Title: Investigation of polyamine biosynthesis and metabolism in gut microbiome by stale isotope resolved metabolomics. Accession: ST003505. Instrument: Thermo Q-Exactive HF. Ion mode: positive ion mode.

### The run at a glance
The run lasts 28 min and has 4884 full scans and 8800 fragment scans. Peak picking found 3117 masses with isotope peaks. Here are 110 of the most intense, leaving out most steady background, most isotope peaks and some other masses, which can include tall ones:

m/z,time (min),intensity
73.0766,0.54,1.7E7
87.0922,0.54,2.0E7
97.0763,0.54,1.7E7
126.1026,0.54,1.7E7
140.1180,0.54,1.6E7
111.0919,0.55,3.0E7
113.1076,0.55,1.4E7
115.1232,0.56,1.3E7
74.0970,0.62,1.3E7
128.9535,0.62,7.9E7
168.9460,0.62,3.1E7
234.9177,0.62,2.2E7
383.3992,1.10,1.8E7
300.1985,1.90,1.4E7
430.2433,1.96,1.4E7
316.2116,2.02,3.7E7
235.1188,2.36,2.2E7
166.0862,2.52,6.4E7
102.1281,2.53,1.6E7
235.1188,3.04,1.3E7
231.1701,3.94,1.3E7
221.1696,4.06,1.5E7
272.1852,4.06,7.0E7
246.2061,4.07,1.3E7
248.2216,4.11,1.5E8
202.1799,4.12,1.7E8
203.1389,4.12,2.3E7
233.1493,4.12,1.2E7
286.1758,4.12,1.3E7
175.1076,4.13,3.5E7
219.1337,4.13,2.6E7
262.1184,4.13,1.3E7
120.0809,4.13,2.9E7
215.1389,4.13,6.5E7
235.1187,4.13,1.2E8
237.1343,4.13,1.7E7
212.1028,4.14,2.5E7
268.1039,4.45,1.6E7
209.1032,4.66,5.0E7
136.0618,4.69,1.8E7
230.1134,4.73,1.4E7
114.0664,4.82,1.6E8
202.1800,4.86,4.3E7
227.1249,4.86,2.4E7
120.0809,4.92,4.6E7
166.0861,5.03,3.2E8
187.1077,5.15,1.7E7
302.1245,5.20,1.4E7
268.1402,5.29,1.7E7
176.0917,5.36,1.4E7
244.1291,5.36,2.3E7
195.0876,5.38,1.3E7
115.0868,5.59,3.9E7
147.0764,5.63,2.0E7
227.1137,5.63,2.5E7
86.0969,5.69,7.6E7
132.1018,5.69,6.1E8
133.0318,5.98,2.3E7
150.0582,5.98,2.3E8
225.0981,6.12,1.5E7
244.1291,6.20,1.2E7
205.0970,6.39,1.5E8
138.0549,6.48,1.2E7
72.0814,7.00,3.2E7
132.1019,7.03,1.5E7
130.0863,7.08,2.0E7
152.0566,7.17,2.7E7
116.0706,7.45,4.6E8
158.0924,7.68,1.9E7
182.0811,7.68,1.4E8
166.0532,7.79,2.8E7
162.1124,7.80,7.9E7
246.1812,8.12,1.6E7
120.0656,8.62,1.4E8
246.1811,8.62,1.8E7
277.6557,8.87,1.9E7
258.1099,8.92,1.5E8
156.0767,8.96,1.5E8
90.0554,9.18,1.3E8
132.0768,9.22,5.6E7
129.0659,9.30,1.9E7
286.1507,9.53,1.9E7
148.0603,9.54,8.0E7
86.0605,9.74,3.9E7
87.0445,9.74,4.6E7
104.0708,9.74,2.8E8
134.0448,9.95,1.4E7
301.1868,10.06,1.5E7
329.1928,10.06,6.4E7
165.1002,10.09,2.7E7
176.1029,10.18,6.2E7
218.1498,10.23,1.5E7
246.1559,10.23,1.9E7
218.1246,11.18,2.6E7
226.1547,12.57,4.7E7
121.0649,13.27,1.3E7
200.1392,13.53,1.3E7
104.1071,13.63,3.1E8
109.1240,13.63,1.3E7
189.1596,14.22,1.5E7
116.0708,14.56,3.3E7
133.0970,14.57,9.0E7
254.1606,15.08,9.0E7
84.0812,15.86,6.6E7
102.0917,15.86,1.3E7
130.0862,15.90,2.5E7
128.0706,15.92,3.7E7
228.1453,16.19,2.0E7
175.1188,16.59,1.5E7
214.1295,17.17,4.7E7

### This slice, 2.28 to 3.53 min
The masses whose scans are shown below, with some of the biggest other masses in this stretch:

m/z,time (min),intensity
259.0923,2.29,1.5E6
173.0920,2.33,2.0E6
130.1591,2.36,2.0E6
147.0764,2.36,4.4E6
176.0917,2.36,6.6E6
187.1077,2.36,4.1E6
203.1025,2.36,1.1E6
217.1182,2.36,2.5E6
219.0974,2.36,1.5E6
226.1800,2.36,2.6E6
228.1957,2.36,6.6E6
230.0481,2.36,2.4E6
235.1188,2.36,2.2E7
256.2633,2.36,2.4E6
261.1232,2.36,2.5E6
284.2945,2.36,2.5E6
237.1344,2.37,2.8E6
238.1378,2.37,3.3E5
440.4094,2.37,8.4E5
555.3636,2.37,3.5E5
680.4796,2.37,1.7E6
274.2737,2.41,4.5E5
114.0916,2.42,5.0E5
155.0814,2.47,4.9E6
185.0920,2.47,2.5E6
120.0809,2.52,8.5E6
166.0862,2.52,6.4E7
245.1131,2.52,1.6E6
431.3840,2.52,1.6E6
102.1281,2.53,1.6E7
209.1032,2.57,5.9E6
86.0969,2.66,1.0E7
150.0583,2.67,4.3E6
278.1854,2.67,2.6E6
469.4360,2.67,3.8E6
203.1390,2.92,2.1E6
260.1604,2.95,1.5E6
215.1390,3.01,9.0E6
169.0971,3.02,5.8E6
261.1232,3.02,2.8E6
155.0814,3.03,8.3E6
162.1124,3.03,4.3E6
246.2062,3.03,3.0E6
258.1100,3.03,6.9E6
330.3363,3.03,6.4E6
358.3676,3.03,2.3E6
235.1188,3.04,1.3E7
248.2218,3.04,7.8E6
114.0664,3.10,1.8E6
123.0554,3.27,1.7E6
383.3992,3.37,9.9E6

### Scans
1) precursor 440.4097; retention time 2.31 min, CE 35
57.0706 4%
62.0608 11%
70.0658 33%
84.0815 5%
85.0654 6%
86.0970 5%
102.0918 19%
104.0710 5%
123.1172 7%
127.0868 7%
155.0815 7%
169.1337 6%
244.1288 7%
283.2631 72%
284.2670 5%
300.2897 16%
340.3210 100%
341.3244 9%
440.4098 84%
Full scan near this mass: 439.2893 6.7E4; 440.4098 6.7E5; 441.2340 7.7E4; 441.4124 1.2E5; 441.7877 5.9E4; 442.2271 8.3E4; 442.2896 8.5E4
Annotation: C27H54NO3+; most likely C27H53NO3 as [M+H]+. No structure assigned. Estimated probability 0.94.
Assigned peaks: 57.0706: C4H9+; 62.0608: C2H8NO+; 70.0658: C4H8N+; 84.0815: C5H10N+; 85.0654: C5H9O+; 86.0970: C5H12N+; 102.0918: C5H12NO+; 104.0710: C4H10NO2+; 123.1172: C9H15+; 283.2631: C18H35O2+ loss of C9H19NO; 300.2897: C18H38NO2+ loss of C9H16O; 340.3210: C21H42NO2+ loss of C6H12O; 440.4098: precursor
Chance of each structure for C27H53NO3 [M+H]+: CCCCCCCCCCCCCCCC(=O)OCCN1C(C)(C)CC(O)CC1(C)C (in silico) 20%; other 80%

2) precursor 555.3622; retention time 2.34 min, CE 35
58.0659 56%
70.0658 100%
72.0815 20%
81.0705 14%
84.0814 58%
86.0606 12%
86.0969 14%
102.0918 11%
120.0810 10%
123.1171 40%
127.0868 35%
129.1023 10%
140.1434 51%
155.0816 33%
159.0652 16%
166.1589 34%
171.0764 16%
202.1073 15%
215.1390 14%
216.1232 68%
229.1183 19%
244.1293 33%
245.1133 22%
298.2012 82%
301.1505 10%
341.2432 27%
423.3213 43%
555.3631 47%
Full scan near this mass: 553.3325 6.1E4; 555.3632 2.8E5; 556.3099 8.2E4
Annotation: C29H51N2O8+; most likely C29H50N2O8 as [M+H]+. No structure assigned. Estimated probability 0.82.
Assigned peaks: 58.0659: C3H8N+; 70.0658: C4H8N+; 72.0815: C4H10N+; 81.0705: C6H9+; 84.0814: C5H10N+; 86.0606: C4H8NO+; 86.0969: C5H12N+; 102.0918: C5H12NO+; 120.0810: C8H10N+; 123.1171: C9H15+; 127.0868: C6H11N2O+; 129.1023: C6H13N2O+; 140.1434: C9H18N+; 155.0816: C7H11N2O2+; 159.0652: C7H11O4+; 166.1589: C11H20N+; 171.0764: C7H11N2O3+; 202.1073: C9H16NO4+; 215.1390: C10H19N2O3+; 216.1232: C10H18NO4+; 229.1183: C10H17N2O4+; 245.1133: C10H17N2O5+; 298.2012: C16H28NO4+; 555.3631: precursor

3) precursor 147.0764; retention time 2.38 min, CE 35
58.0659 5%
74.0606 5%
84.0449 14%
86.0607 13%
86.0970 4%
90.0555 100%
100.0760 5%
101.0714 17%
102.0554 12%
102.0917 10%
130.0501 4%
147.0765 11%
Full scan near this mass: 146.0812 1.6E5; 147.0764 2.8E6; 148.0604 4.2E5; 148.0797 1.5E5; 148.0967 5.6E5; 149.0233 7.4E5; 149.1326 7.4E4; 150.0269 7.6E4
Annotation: Ion formula C5H11N2O3+; adduct and structure open. Estimated probability 1.00. Likely class: Carboxylic acids and derivatives.
Assigned peaks: 58.0659: C3H8N+ loss of C2H3NO3; 74.0606: C3H8NO+ loss of C2H3NO2; 84.0449: C4H6NO+ loss of CH5NO2; 86.0607: C4H8NO+ loss of CH3NO2; 90.0555: C3H8NO2+ loss of C2H3NO; 101.0714: C4H9N2O+ loss of CH2O2; 102.0554: C4H8NO2+ loss of CH3NO; 130.0501: C5H8NO3+ loss of NH3; 147.0765: precursor

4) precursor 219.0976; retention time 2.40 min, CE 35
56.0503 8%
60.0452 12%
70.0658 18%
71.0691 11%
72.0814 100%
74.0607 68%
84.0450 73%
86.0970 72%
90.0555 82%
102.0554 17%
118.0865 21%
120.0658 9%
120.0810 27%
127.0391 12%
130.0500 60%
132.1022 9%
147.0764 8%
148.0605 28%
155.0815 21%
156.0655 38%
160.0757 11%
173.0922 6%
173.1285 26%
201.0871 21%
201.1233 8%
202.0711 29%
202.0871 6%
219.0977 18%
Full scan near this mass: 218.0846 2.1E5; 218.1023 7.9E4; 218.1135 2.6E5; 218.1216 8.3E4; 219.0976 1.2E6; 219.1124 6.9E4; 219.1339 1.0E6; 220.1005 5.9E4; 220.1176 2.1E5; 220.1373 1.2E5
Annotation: C8H15N2O5+; most likely C8H14N2O5 as [M+H]+. No structure assigned. Estimated probability 0.96. Likely class: Carboxylic acids and derivatives.
Assigned peaks: 56.0503: C3H6N+ loss of C5H9NO5; 60.0452: C2H6NO+ loss of C6H9NO4; 70.0658: C4H8N+ loss of C4H7NO5; 72.0814: C4H10N+ loss of C4H5NO5; 74.0607: C3H8NO+ loss of C5H7NO4; 84.0450: C4H6NO+ loss of C4H9NO4; 86.0970: C5H12N+ loss of C3H3NO5; 90.0555: C3H8NO2+ loss of C5H7NO3; 102.0554: C4H8NO2+ loss of C4H7NO3; 118.0865: C5H12NO2+ loss of C3H3NO3; 120.0658: C4H10NO3+ loss of C4H5NO2; 127.0391: C6H7O3+ loss of C2H8N2O2; 130.0500: C5H8NO3+ loss of C3H7NO2; 132.1022: C6H14NO2+ loss of C2HNO3; 147.0764: C5H11N2O3+ loss of C3H4O2; 148.0605: C5H10NO4+ loss of C3H5NO; 155.0815: C7H11N2O2+ loss of CH2O2 + H2O; 156.0655: C7H10NO3+ loss of CH5NO2; 173.0922: C7H13N2O3+ loss of CH2O2; 201.0871: C8H13N2O4+ loss of H2O; 202.0711: C8H12NO5+ loss of NH3; 219.0977: precursor
Chance of each structure for C8H14N2O5 [M+H]+: CC(NC(=O)CCC(N)C(=O)O)C(=O)O 10%; other 90%

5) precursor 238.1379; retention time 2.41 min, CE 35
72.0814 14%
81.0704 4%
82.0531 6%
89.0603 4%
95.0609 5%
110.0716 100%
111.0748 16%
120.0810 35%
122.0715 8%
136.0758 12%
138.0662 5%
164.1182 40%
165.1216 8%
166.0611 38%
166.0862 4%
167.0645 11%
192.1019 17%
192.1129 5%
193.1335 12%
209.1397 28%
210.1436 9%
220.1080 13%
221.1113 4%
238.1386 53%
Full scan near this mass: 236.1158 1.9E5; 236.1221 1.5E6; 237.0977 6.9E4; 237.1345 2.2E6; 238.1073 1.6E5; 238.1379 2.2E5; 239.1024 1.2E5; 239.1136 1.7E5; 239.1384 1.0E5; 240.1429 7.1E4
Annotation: Small ions: 164.1182 C9H14N3+, 122.0715 C6H8N3+, 120.0810 C8H10N+, 110.0716 C5H8N3+, 95.0609 C5H7N2+, 72.0814 C4H10N+. No confident formula. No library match.

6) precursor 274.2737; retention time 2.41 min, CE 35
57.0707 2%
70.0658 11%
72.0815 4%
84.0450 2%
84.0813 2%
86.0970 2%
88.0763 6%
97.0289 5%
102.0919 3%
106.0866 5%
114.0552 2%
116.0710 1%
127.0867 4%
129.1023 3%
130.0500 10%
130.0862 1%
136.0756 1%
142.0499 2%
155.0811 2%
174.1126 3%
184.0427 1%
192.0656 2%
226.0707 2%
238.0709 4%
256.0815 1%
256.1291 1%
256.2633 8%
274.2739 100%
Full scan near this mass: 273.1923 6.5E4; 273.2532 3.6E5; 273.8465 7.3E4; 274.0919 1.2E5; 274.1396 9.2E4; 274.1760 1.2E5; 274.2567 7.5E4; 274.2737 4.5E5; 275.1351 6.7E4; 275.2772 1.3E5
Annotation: [M+H]+ of C16H35NO2; a weak lead is Lauryldiethanolamine, CCCCCCCCCCCCN(CCO)CCO or something close to it. The spectrum may be mixed.

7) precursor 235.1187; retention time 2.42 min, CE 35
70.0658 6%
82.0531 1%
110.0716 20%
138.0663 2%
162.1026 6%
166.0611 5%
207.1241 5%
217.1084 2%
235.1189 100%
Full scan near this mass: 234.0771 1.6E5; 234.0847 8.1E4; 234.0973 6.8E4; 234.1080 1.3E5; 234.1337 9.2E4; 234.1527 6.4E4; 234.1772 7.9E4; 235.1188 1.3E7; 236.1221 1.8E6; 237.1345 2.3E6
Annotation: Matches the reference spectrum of Cyclo(his-pro). Formula C11H14N4O2, ion [M+H]+, structure O=C1NC(Cc2cnc[nH]2)C(=O)N2CCCC12. Class: Organic acids and derivatives / Carboxylic acids and derivatives.
Assigned peaks: 70.0658: C4H8N+ loss of C7H7N3O2; 110.0716: C5H8N3+ loss of C6H7NO2; 138.0663: C6H8N3O+ loss of C5H7NO; 162.1026: C9H12N3+ loss of C2H3NO2; 166.0611: C7H8N3O2+ loss of C4H7N; 207.1241: C10H15N4O+ loss of CO; 217.1084: C11H13N4O+ loss of H2O; 235.1189: precursor

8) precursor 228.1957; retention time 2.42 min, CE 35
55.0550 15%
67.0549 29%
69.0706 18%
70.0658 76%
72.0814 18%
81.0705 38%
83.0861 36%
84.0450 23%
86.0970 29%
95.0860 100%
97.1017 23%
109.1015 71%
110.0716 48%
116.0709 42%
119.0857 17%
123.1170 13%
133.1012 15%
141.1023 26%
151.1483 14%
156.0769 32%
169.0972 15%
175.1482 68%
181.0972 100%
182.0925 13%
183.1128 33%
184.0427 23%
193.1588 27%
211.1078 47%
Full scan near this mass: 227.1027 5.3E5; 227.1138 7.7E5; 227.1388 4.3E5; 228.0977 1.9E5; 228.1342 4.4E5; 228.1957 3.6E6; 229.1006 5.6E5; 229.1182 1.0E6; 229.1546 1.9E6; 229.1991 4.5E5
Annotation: Ion formula C13H26NO2+; adduct and structure open. Estimated probability 0.99.
Assigned peaks: 55.0550: C4H7+ loss of C9H19NO2; 67.0549: C5H7+ loss of C8H19NO2; 69.0706: C5H9+ loss of C8H17NO2; 70.0658: C4H8N+ loss of C9H18O2; 72.0814: C4H10N+ loss of C9H16O2; 81.0705: C6H9+ loss of C7H17NO2; 83.0861: C6H11+ loss of C7H15NO2; 84.0450: C4H6NO+ loss of C9H20O; 86.0970: C5H12N+ loss of C8H14O2; 95.0860: C7H11+ loss of C6H15NO2; 97.1017: C7H13+ loss of C6H13NO2; 109.1015: C8H13+ loss of C5H13NO2; 116.0709: C5H10NO2+ loss of C8H16; 119.0857: C9H11+; 123.1170: C9H15+ loss of C4H11NO2; 133.1012: C10H13+; 151.1483: C11H19+ loss of C2H7NO2; 175.1482: C13H19+ loss of 2 H2O + NH3; 193.1588: C13H21O+ loss of H2O + NH3

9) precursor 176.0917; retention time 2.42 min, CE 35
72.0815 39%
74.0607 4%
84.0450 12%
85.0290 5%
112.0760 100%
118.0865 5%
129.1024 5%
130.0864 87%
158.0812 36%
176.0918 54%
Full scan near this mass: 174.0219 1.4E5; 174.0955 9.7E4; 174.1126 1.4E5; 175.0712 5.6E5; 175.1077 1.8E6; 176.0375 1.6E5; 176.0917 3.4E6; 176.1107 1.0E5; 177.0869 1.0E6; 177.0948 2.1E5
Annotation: Ion formula C7H14NO4+; adduct and structure open. Estimated probability 1.00. Likely class: Carboxylic acids and derivatives.
Assigned peaks: 72.0815: C4H10N+ loss of C3H4O4; 74.0607: C3H8NO+ loss of C4H6O3; 84.0450: C4H6NO+ loss of C3H8O3; 85.0290: C4H5O2+ loss of C3H9NO2; 112.0760: C6H10NO+ loss of CH2O2 + H2O; 118.0865: C5H12NO2+ loss of C2H2O2; 130.0864: C6H12NO2+ loss of CH2O2; 158.0812: C7H12NO3+ loss of H2O; 176.0918: precursor

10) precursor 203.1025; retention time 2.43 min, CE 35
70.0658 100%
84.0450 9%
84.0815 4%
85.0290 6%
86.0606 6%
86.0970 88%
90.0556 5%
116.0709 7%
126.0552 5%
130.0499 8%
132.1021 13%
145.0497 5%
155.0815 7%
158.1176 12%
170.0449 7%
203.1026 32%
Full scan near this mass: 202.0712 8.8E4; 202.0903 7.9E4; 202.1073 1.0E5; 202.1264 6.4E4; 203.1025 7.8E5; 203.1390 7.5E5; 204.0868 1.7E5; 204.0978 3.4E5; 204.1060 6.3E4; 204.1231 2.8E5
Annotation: C8H15N2O4+; most likely C8H14N2O4 as [M+H]+. No structure assigned. Estimated probability 0.95. Likely class: Carboxylic acids and derivatives.
Assigned peaks: 70.0658: C4H8N+ loss of C4H7NO4; 84.0450: C4H6NO+ loss of C4H9NO3; 84.0815: C5H10N+ loss of C3H5NO4; 85.0290: C4H5O2+ loss of C4H10N2O2; 86.0606: C4H8NO+ loss of C4H7NO3; 86.0970: C5H12N+ loss of C3H3NO4; 90.0556: C3H8NO2+ loss of C5H7NO2; 116.0709: C5H10NO2+ loss of C3H5NO2; 126.0552: C6H8NO2+ loss of C2H7NO2; 130.0499: C5H8NO3+ loss of C3H7NO; 132.1021: C6H14NO2+ loss of C2HNO2; 145.0497: C6H9O4+ loss of C2H6N2; 155.0815: C7H11N2O2+ loss of CH4O2; 203.1026: precursor

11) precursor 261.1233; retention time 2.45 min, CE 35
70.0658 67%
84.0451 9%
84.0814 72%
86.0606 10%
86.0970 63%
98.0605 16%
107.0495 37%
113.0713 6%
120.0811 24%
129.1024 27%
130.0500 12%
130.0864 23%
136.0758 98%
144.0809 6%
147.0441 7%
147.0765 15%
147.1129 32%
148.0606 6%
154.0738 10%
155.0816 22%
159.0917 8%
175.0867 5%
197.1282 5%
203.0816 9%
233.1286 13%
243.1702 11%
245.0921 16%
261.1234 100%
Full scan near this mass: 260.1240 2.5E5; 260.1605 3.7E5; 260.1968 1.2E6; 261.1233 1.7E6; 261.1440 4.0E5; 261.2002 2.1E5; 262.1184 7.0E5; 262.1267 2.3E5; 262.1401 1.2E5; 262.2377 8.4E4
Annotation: Ion formula C14H17N2O3+; adduct and structure open. Estimated probability 1.00. Likely class: Carboxylic acids and derivatives.
Assigned peaks: 70.0658: C4H8N+ loss of C10H9NO3; 84.0451: C4H6NO+ loss of C10H11NO2; 84.0814: C5H10N+ loss of C9H7NO3; 86.0606: C4H8NO+ loss of C10H9NO2; 86.0970: C5H12N+ loss of C9H5NO3; 98.0605: C5H8NO+ loss of C9H9NO2; 107.0495: C7H7O+ loss of C7H10N2O2; 113.0713: C5H9N2O+ loss of C9H8O2; 120.0811: C8H10N+ loss of C6H7NO3; 129.1024: C6H13N2O+ loss of C8H4O2; 130.0500: C5H8NO3+ loss of C9H9N; 130.0864: C6H12NO2+ loss of C8H5NO; 136.0758: C8H10NO+ loss of C6H7NO2; 144.0809: C10H10N+ loss of C4H7NO3; 147.0441: C9H7O2+ loss of C5H10N2O; 147.0765: C5H11N2O3+ loss of C9H6; 154.0738: C7H10N2O2+•; 155.0816: C7H11N2O2+ loss of C7H6O; 159.0917: C10H11N2+ loss of C4H6O3; 175.0867: C10H11N2O+ loss of C4H6O2; 203.0816: C11H11N2O2+ loss of C3H6O; 233.1286: C13H17N2O2+ loss of CO; 245.0921: C13H13N2O3+ loss of CH4; 261.1234: precursor

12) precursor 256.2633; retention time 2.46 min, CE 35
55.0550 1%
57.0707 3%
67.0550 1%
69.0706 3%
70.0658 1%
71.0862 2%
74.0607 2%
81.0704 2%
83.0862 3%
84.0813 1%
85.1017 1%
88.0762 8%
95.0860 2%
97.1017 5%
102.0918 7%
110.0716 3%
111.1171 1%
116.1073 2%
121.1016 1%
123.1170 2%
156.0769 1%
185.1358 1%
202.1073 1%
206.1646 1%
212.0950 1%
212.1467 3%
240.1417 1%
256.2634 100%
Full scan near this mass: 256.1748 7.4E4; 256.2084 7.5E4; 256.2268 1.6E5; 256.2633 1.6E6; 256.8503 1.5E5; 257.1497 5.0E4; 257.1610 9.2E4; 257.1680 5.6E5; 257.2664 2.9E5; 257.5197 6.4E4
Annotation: Ion formula C16H34NO+; adduct and structure open. Estimated probability 1.00.
Assigned peaks: 55.0550: C4H7+; 57.0707: C4H9+ loss of C12H25NO; 67.0550: C5H7+; 69.0706: C5H9+ loss of C11H25NO; 70.0658: C4H8N+ loss of C12H26O; 71.0862: C5H11+ loss of C11H23NO; 74.0607: C3H8NO+ loss of C13H26; 81.0704: C6H9+; 83.0862: C6H11+ loss of C10H23NO; 84.0813: C5H10N+ loss of C11H24O; 85.1017: C6H13+ loss of C10H21NO; 88.0762: C4H10NO+ loss of C12H24; 95.0860: C7H11+; 97.1017: C7H13+ loss of C9H21NO; 102.0918: C5H12NO+ loss of C11H22; 111.1171: C8H15+ loss of C8H19NO; 116.1073: C6H14NO+ loss of C10H20; 121.1016: C9H13+; 123.1170: C9H15+; 256.2634: precursor

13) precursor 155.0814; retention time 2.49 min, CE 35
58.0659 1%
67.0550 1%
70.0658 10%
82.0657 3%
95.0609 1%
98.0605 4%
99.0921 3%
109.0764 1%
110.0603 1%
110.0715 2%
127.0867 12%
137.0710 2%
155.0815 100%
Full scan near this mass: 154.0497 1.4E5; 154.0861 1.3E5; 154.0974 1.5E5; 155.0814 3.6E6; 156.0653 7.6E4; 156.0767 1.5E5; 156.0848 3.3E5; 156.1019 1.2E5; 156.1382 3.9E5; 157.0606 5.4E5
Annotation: Ion formula C7H11N2O2+; adduct and structure open. Estimated probability 1.00. Likely class: Carboxylic acids and derivatives. May be an in-source fragment.
Assigned peaks: 58.0659: C3H8N+ loss of C4H3NO2; 67.0550: C5H7+ loss of C2H4N2O2; 70.0658: C4H8N+ loss of C3H3NO2; 82.0657: C5H8N+ loss of C2H3NO2; 95.0609: C5H7N2+ loss of C2H4O2; 98.0605: C5H8NO+ loss of C2H3NO; 99.0921: C5H11N2+ loss of C2O2; 109.0764: C6H9N2+ loss of CH2O2; 110.0603: C6H8NO+ loss of CH3NO; 127.0867: C6H11N2O+ loss of CO; 137.0710: C7H9N2O+ loss of H2O; 155.0815: precursor

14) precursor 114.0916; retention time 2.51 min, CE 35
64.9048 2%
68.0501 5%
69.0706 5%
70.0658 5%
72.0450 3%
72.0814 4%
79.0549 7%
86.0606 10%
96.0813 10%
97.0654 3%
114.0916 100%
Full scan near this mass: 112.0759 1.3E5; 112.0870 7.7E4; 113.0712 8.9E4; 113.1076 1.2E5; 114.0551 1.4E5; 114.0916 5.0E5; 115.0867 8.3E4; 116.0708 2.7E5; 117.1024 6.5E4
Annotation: Ion formula C6H12NO+; adduct and structure open. Estimated probability 1.00.
Assigned peaks: 68.0501: C4H6N+ loss of C2H6O; 69.0706: C5H9+ loss of CH3NO; 70.0658: C4H8N+ loss of C2H4O; 72.0450: C3H6NO+ loss of C3H6; 72.0814: C4H10N+ loss of C2H2O; 79.0549: C6H7+ loss of H2O + NH3; 86.0606: C4H8NO+ loss of C2H4; 96.0813: C6H10N+ loss of H2O; 97.0654: C6H9O+ loss of NH3; 114.0916: precursor

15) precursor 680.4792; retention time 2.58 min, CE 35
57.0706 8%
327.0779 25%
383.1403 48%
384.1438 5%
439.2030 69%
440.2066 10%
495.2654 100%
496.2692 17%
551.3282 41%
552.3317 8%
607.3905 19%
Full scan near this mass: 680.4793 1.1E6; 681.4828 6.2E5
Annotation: Ion formula C42H67NO4P+; adduct and structure open.

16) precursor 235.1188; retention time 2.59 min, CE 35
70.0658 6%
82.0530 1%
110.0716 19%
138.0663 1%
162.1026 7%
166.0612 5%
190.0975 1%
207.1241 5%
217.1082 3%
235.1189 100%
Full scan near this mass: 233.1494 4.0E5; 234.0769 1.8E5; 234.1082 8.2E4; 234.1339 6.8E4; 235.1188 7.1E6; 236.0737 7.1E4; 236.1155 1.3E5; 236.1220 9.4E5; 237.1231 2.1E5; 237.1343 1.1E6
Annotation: Putatively Cyclo(his-pro) (C11H14N4O2, [M+H]+): O=C1NC(Cc2cnc[nH]2)C(=O)N2CCCC12. Belongs to Organic acids and derivatives > Carboxylic acids and derivatives.
Assigned peaks: 70.0658: C4H8N+ loss of C7H7N3O2; 110.0716: C5H8N3+ loss of C6H7NO2; 138.0663: C6H8N3O+ loss of C5H7NO; 162.1026: C9H12N3+ loss of C2H3NO2; 166.0612: C7H8N3O2+ loss of C4H7N; 190.0975: C10H12N3O+ loss of CH3NO; 207.1241: C10H15N4O+ loss of CO; 217.1082: C11H13N4O+ loss of H2O; 235.1189: precursor

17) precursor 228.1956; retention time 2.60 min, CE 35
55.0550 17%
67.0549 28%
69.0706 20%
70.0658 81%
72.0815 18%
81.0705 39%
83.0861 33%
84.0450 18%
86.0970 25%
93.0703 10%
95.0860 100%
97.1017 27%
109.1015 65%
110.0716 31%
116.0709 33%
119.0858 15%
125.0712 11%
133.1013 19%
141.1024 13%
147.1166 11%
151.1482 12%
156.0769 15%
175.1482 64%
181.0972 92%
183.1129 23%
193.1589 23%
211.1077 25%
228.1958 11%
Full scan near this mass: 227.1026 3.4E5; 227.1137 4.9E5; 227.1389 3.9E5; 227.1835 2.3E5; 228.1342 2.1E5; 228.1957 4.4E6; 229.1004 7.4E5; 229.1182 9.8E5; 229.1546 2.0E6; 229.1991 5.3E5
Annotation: Ion formula C13H26NO2+; adduct and structure open. Estimated probability 0.99.
Assigned peaks: 55.0550: C4H7+ loss of C9H19NO2; 67.0549: C5H7+ loss of C8H19NO2; 69.0706: C5H9+ loss of C8H17NO2; 70.0658: C4H8N+ loss of C9H18O2; 72.0815: C4H10N+ loss of C9H16O2; 81.0705: C6H9+ loss of C7H17NO2; 83.0861: C6H11+ loss of C7H15NO2; 84.0450: C4H6NO+ loss of C9H20O; 86.0970: C5H12N+ loss of C8H14O2; 93.0703: C7H9+; 95.0860: C7H11+ loss of C6H15NO2; 97.1017: C7H13+ loss of C6H13NO2; 109.1015: C8H13+ loss of C5H13NO2; 116.0709: C5H10NO2+ loss of C8H16; 119.0858: C9H11+; 133.1013: C10H13+; 147.1166: C11H15+; 151.1482: C11H19+ loss of C2H7NO2; 175.1482: C13H19+ loss of 2 H2O + NH3; 193.1589: C13H21O+ loss of H2O + NH3; 228.1958: precursor

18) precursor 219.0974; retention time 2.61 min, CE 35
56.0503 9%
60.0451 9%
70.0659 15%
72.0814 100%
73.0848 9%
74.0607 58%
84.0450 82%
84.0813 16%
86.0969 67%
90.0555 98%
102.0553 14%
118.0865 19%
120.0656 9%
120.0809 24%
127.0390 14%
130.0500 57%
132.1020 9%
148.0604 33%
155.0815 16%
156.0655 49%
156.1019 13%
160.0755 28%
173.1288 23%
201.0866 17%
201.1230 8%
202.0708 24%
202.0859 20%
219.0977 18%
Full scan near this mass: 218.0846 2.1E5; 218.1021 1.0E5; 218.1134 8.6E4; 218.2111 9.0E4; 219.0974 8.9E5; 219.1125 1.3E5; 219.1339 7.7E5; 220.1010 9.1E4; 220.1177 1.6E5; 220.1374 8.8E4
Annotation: C8H15N2O5+; most likely C8H14N2O5 as [M+H]+. No structure assigned. Estimated probability 0.96. Likely class: Carboxylic acids and derivatives.
Assigned peaks: 56.0503: C3H6N+ loss of C5H9NO5; 60.0451: C2H6NO+ loss of C6H9NO4; 70.0659: C4H8N+ loss of C4H7NO5; 72.0814: C4H10N+ loss of C4H5NO5; 74.0607: C3H8NO+ loss of C5H7NO4; 84.0450: C4H6NO+ loss of C4H9NO4; 84.0813: C5H10N+ loss of C3H5NO5; 86.0969: C5H12N+ loss of C3H3NO5; 90.0555: C3H8NO2+ loss of C5H7NO3; 102.0553: C4H8NO2+ loss of C4H7NO3; 118.0865: C5H12NO2+ loss of C3H3NO3; 120.0656: C4H10NO3+ loss of C4H5NO2; 127.0390: C6H7O3+ loss of C2H8N2O2; 130.0500: C5H8NO3+ loss of C3H7NO2; 132.1020: C6H14NO2+ loss of C2HNO3; 148.0604: C5H10NO4+ loss of C3H5NO; 155.0815: C7H11N2O2+ loss of CH2O2 + H2O; 156.0655: C7H10NO3+ loss of CH5NO2; 201.0866: C8H13N2O4+ loss of H2O; 202.0708: C8H12NO5+ loss of NH3; 219.0977: precursor
Chance of each structure for C8H14N2O5 [M+H]+: CC(NC(=O)CCC(N)C(=O)O)C(=O)O 10%; other 90%

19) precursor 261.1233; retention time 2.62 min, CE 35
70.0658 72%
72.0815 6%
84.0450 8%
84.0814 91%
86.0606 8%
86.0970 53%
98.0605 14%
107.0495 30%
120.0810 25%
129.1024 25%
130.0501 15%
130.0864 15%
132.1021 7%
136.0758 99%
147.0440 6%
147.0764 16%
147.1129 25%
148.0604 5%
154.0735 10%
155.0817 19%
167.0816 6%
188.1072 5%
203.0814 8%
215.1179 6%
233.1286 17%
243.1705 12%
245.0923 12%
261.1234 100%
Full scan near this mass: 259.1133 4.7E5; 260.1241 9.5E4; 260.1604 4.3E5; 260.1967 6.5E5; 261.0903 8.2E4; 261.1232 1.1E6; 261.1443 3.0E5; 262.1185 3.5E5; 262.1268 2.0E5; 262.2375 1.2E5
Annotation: Ion formula C14H17N2O3+; adduct and structure open. Estimated probability 1.00. Likely class: Carboxylic acids and derivatives.
Assigned peaks: 70.0658: C4H8N+ loss of C10H9NO3; 72.0815: C4H10N+ loss of C10H7NO3; 84.0450: C4H6NO+ loss of C10H11NO2; 84.0814: C5H10N+ loss of C9H7NO3; 86.0606: C4H8NO+ loss of C10H9NO2; 86.0970: C5H12N+ loss of C9H5NO3; 98.0605: C5H8NO+ loss of C9H9NO2; 107.0495: C7H7O+ loss of C7H10N2O2; 120.0810: C8H10N+ loss of C6H7NO3; 129.1024: C6H13N2O+ loss of C8H4O2; 130.0501: C5H8NO3+ loss of C9H9N; 130.0864: C6H12NO2+ loss of C8H5NO; 136.0758: C8H10NO+ loss of C6H7NO2; 147.0440: C9H7O2+ loss of C5H10N2O; 147.0764: C5H11N2O3+ loss of C9H6; 155.0817: C7H11N2O2+ loss of C7H6O; 167.0816: C8H11N2O2+ loss of C6H6O; 188.1072: C12H14NO+ loss of C2H3NO2; 203.0814: C11H11N2O2+ loss of C3H6O; 215.1179: C13H15N2O+ loss of CH2O2; 233.1286: C13H17N2O2+ loss of CO; 245.0923: C13H13N2O3+ loss of CH4; 261.1234: precursor

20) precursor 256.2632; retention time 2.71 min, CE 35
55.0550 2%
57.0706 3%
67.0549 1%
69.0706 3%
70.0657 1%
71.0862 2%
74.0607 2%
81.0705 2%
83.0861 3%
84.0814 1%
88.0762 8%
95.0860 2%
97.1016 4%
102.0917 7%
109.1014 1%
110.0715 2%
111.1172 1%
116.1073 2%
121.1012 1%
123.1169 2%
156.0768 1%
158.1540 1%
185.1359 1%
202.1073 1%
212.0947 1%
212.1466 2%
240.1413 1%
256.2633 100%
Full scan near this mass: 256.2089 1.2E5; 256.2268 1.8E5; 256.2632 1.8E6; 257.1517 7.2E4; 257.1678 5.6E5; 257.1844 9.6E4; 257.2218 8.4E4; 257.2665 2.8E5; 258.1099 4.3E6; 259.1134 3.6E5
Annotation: C16H34NO+; most likely C16H33NO as [M+H]+. No structure assigned. Estimated probability 0.78.
Assigned peaks: 55.0550: C4H7+; 57.0706: C4H9+ loss of C12H25NO; 67.0549: C5H7+; 69.0706: C5H9+ loss of C11H25NO; 70.0657: C4H8N+ loss of C12H26O; 71.0862: C5H11+ loss of C11H23NO; 74.0607: C3H8NO+ loss of C13H26; 81.0705: C6H9+; 83.0861: C6H11+ loss of C10H23NO; 84.0814: C5H10N+ loss of C11H24O; 88.0762: C4H10NO+ loss of C12H24; 95.0860: C7H11+; 97.1016: C7H13+ loss of C9H21NO; 102.0917: C5H12NO+ loss of C11H22; 109.1014: C8H13+; 111.1172: C8H15+ loss of C8H19NO; 116.1073: C6H14NO+ loss of C10H20; 121.1012: C9H13+; 123.1169: C9H15+; 158.1540: C9H20NO+ loss of C7H14; 256.2633: precursor

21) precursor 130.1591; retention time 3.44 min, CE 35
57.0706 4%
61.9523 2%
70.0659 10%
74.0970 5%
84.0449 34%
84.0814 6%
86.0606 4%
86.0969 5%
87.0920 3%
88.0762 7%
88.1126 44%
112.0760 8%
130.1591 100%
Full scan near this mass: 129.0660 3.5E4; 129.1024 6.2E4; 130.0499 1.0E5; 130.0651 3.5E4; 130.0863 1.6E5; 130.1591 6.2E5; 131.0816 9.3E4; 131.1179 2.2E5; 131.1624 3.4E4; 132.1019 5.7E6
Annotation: Ion formula C8H20N+; adduct and structure open.

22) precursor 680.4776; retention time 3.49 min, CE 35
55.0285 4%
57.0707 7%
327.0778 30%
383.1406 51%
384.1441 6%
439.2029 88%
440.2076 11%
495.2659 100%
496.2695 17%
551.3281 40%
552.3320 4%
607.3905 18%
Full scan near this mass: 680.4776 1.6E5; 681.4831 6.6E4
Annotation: Likely Tris(2,4-di-tert-butylphenyl)phosphate, CC(C)(C)c1ccc(OP(=O)(Oc2ccc(C(C)(C)C)cc2C(C)(C)C)Oc2ccc(C(C)(C)C)cc2C(C)(C)C)c(C(C)(C)C)c1 (C42H63O4P, [M+NH4]+). Estimated probability 0.83. Likely class: Organic phosphoric acids and derivatives.
Assigned peaks: 57.0707: C4H9+; 383.1406: C22H24O4P+; 495.2659: C30H40O4P+ loss of C12H27N; 551.3281: C34H48O4P+ loss of C8H19N
Chance of each structure for C42H63O4P [M+NH4]+: Tris(2,4-di-tert-butylphenyl)phosphate, CC(C)(C)c1ccc(OP(=O)(Oc2ccc(C(C)(C)C)cc2C(C)(C)C)Oc2ccc(C(C)(C)C)cc2C(C)(C)C)c(C(C)(C)C)c1 83%; other 17%

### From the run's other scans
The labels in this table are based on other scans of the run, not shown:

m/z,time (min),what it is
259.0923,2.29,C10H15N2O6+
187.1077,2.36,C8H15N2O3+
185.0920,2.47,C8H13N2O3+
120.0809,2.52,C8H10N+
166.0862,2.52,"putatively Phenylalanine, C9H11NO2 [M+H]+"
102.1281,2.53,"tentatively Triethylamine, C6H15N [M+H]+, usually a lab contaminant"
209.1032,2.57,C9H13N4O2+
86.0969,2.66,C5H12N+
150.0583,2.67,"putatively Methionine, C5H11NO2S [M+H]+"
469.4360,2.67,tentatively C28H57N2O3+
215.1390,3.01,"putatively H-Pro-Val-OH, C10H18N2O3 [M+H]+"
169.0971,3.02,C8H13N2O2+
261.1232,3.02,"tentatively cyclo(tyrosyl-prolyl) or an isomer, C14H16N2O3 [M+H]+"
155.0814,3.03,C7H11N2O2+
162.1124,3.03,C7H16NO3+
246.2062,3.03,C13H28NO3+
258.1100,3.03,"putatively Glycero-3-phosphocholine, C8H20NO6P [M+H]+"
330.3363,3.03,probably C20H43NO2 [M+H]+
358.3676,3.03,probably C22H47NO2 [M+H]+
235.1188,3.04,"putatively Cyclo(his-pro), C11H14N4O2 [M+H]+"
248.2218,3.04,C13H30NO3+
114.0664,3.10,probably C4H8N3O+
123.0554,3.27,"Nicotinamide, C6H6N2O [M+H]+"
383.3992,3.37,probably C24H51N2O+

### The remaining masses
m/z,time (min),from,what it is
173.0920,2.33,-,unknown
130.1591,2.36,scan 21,probably C8H20N+
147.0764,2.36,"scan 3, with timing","C5H11N2O3+, probably an in-source fragment of the molecule that gives 261.1232 (C14H17N2O3+)"
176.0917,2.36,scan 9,C7H14NO4+
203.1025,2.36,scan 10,probably C8H14N2O4 [M+H]+
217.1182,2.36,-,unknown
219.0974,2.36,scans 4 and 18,probably C8H14N2O5 [M+H]+
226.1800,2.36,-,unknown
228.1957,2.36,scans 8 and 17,C13H26NO2+
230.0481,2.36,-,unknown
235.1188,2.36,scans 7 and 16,"putatively Cyclo(his-pro), C11H14N4O2 [M+H]+"
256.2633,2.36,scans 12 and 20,probably C16H33NO [M+H]+
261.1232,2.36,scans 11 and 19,C14H17N2O3+
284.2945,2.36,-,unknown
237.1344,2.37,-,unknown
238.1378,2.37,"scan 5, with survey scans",probably an isotope peak of 237.1344
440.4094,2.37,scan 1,probably C27H53NO3 [M+H]+
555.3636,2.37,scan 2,probably C29H50N2O8 [M+H]+
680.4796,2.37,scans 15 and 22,"likely Tris(2,4-di-tert-butylphenyl)phosphate, C42H63O4P [M+NH4]+, usually a lab contaminant"
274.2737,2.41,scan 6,"tentatively Lauryldiethanolamine or an isomer, C16H35NO2 [M+H]+ (the spectrum may be mixed), usually a lab contaminant"
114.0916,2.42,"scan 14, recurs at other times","C6H12NO+ (perhaps background, or a peak's tail)"
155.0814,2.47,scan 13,C7H11N2O2+
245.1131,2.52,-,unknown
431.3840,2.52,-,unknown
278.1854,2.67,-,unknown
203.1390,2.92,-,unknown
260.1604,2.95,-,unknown